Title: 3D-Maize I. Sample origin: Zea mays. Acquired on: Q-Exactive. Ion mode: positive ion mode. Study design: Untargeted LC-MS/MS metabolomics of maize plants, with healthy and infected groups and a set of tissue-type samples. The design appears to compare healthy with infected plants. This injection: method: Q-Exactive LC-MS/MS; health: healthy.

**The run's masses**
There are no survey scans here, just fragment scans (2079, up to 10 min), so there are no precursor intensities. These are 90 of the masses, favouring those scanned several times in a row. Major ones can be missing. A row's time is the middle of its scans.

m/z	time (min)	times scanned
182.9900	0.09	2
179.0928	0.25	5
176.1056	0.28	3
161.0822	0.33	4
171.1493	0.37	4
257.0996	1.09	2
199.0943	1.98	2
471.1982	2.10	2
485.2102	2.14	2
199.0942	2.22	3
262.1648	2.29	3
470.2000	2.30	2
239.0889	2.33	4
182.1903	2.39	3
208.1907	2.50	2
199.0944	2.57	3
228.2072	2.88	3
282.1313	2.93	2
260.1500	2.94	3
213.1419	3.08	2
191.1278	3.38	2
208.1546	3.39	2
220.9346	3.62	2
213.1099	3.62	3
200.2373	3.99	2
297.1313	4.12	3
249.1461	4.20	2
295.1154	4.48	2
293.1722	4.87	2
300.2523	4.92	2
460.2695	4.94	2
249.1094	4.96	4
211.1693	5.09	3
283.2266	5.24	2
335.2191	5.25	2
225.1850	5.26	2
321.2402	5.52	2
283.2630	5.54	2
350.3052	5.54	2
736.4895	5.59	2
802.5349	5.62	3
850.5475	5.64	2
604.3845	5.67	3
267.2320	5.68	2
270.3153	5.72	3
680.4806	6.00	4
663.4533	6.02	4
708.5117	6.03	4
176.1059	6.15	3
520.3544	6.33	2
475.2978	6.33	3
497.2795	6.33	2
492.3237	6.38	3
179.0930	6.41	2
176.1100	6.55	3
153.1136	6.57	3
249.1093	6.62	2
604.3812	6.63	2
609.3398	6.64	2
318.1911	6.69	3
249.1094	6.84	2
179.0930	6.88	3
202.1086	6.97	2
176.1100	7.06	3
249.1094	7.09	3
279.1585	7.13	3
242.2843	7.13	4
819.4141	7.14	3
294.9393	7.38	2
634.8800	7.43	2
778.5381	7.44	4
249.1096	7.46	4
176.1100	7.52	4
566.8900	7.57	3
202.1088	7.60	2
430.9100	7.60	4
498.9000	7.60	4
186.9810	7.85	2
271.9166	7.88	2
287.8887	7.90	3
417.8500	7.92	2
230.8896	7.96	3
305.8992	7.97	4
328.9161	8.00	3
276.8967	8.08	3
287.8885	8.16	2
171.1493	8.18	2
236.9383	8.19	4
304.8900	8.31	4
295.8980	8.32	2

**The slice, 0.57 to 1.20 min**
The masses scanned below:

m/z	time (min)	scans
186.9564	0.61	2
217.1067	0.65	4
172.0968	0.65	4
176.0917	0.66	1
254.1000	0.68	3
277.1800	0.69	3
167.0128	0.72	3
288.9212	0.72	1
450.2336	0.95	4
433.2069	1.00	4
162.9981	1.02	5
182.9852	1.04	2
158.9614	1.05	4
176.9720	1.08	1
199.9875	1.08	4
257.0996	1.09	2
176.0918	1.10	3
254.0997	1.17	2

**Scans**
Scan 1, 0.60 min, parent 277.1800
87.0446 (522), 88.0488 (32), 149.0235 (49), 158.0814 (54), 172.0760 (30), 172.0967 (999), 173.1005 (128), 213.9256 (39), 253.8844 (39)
Best ion formula, uncertain: C17H25O3+. The call may need more than this one scan. Some main peaks are unassigned, so the spectrum may be mixed.

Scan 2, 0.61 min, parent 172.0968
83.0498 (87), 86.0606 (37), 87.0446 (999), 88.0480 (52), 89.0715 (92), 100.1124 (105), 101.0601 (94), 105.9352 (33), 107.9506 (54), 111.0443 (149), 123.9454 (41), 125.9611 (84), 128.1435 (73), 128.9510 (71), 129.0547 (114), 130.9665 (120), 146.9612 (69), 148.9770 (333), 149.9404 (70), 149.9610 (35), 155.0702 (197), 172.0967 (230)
Best ion formula, uncertain: C8H14NO3+. Confidence 0.80.

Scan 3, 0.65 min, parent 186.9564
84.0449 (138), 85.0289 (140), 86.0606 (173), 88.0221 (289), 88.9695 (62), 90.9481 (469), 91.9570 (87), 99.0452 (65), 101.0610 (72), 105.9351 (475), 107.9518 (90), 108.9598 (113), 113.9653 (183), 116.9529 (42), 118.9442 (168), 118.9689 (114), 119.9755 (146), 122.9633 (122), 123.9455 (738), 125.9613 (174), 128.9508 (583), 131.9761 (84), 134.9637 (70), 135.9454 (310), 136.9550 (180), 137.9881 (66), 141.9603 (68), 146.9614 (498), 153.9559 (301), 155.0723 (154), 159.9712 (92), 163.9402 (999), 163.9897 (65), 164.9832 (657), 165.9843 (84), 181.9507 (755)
Likely inorganic or metal-containing ion. Confidence 0.80.

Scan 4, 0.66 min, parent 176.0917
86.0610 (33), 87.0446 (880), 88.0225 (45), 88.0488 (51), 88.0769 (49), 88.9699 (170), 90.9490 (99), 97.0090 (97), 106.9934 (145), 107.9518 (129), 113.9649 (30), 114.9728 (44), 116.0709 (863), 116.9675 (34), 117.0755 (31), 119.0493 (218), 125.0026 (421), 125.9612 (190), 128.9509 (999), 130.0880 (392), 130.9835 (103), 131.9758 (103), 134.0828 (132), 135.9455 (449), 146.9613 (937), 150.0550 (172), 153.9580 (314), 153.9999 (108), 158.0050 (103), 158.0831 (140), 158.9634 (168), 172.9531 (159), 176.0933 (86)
Ion C7H14NO4+, likely [M+H]+ of C7H13NO4; structure open. Some main peaks are unassigned, so the spectrum may be mixed.

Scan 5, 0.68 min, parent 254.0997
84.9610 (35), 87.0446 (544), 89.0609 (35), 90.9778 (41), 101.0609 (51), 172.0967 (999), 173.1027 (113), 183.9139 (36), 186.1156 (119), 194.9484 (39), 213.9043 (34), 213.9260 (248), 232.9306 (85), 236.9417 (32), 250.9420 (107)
Ion C10H17NNaO5+, likely [M+Na]+ of C10H17NO5; structure open. A better scan would help confirm this. Confidence 0.71.
Structure candidates for C10H17NO5 [M+Na]+, most likely first: 2-[acetyl(2-acetyloxyethyl)amino]ethyl acetate, CC(=O)OCCN(CCOC(C)=O)C(C)=O 0.29; none of these 0.71

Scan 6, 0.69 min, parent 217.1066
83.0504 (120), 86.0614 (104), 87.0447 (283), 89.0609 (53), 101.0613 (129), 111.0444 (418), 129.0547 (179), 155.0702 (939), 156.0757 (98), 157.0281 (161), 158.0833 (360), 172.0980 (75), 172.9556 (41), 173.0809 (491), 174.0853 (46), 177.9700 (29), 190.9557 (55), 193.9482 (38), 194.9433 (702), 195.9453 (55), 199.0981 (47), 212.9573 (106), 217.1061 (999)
By mass alone: 172.0980 C8H14NO3+, 111.0444 C6H7O2+, 87.0447 C4H7O2+.

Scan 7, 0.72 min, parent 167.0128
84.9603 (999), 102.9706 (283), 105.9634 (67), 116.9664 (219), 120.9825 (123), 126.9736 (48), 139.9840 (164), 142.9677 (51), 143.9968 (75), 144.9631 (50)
Likely inorganic or metal-containing ion. Confidence 0.80.

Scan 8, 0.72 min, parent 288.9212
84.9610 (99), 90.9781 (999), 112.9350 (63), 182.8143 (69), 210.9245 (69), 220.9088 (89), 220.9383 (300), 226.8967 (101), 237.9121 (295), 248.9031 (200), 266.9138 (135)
Likely inorganic or metal-containing ion. Confidence 0.80.

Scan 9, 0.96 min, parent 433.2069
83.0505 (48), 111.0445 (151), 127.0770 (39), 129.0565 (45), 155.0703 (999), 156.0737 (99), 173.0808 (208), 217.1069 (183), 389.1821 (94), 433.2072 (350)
[M+H]+ of C20H32O10; best candidate, uncertain: 1,4,7,14,17,20-hexaoxacyclohexacosane-8,13,21,26-tetrone, O=C1CCCCC(=O)OCCOCCOC(=O)CCCCC(=O)OCCOCCO1. Confidence 0.67. Class: Carboxylic acids and derivatives.
Structure candidates for C20H32O10 [M+H]+, most likely first: 1,4,7,14,17,20-hexaoxacyclohexacosane-8,13,21,26-tetrone, O=C1CCCCC(=O)OCCOCCOC(=O)CCCCC(=O)OCCOCCO1 0.67; none of these 0.33

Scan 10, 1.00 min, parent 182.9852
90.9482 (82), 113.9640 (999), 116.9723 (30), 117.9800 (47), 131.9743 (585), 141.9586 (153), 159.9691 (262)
Likely inorganic or metal-containing ion. Confidence 0.80.

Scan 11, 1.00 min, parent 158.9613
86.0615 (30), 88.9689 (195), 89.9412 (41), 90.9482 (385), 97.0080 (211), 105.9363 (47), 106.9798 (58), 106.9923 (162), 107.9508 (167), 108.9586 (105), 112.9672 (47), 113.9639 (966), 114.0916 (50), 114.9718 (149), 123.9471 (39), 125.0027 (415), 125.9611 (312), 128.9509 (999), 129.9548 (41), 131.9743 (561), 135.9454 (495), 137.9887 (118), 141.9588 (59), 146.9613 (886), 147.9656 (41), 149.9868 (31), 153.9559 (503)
Likely salt cluster ion. Confidence 0.80.

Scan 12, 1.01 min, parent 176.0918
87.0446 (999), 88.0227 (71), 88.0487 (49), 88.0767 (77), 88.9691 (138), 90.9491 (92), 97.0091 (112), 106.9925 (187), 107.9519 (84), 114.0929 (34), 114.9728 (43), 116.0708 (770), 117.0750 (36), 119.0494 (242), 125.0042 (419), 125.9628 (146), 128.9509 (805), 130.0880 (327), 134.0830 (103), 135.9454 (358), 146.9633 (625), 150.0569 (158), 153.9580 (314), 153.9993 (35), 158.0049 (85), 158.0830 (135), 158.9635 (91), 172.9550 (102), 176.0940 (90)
Ion C7H14NO4+, likely [M+H]+ of C7H13NO4; structure open. Some main peaks are unassigned, so the spectrum may be mixed.

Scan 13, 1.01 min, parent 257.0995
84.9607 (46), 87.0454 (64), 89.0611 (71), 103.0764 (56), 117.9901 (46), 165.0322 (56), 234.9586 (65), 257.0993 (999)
Best ion formula, uncertain: C10H18NaO6+.

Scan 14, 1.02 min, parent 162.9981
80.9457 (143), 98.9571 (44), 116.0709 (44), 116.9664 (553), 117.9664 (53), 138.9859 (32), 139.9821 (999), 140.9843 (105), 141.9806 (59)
Likely inorganic or metal-containing ion. Confidence 0.80.

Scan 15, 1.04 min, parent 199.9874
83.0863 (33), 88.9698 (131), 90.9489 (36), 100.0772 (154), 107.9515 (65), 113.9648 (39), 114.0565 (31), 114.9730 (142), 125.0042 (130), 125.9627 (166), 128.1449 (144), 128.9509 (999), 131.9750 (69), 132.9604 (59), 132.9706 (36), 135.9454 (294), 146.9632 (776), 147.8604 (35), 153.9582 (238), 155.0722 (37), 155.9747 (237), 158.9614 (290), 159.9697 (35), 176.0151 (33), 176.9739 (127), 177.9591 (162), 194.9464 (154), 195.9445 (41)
Likely inorganic or metal-containing ion. Confidence 0.80.

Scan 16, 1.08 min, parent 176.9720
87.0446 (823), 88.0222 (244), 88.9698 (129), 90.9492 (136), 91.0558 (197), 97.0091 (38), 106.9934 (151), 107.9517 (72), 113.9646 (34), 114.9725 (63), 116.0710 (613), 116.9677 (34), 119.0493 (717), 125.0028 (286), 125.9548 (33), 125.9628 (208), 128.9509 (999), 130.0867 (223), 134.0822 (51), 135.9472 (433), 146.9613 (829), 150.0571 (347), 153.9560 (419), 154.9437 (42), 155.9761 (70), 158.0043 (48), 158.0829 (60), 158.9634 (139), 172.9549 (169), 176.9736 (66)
Precursor loses CH2O to 146.9613.

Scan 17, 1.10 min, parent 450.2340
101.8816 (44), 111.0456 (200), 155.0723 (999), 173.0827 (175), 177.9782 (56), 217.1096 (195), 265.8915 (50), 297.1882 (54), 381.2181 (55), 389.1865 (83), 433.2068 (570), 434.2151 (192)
Best ion formula, uncertain: C20H36NO10+. A better scan would help confirm this.

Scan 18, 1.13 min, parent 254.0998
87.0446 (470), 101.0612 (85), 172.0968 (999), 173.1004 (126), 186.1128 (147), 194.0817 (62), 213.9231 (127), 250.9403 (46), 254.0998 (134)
Ion C10H17NNaO5+, likely [M+Na]+ of C10H17NO5; structure open. A better scan would help confirm this. Confidence 0.71.
Structure candidates for C10H17NO5 [M+Na]+, most likely first: 2-[acetyl(2-acetyloxyethyl)amino]ethyl acetate, CC(=O)OCCN(CCOC(C)=O)C(C)=O 0.29; none of these 0.71

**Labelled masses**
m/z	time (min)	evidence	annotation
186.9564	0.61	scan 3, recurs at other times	probably an inorganic or metal-containing ion (perhaps background, or a peak's tail)
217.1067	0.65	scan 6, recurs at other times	unlabelled (perhaps background, or a peak's tail)
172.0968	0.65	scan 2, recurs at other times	tentatively C8H14NO3+ (perhaps background, or a peak's tail)
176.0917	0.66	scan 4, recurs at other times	probably C7H13NO4 [M+H]+ (the spectrum may be mixed) (perhaps background, or a peak's tail)
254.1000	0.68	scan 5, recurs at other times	probably C10H17NO5 [M+Na]+ (perhaps background, or a peak's tail)
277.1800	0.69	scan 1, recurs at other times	tentatively C17H25O3+ (the spectrum may be mixed) (perhaps background, or a peak's tail)
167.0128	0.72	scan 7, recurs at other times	probably an inorganic or metal-containing ion (perhaps background, or a peak's tail)
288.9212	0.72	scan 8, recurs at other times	probably an inorganic or metal-containing ion (perhaps background, or a peak's tail)
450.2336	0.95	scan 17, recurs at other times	tentatively C20H36NO10+ (perhaps background, or a peak's tail)
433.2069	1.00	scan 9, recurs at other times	tentatively 1,4,7,14,17,20-hexaoxacyclohexacosane-8,13,21,26-tetrone, C20H32O10 [M+H]+, usually a lab contaminant (perhaps background, or a peak's tail)
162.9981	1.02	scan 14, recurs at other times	probably an inorganic or metal-containing ion (perhaps background, or a peak's tail)
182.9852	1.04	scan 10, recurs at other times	probably an inorganic or metal-containing ion (perhaps background, or a peak's tail)
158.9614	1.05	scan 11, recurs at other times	probably a salt cluster ion (perhaps background, or a peak's tail)
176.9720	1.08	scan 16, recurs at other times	unlabelled (perhaps background, or a peak's tail)
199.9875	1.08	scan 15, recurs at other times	probably an inorganic or metal-containing ion (perhaps background, or a peak's tail)
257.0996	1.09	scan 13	tentatively C10H18NaO6+
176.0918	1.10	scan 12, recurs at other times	probably C7H13NO4 [M+H]+ (the spectrum may be mixed) (perhaps background, or a peak's tail)
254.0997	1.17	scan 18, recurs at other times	probably C10H17NO5 [M+Na]+ (perhaps background, or a peak's tail)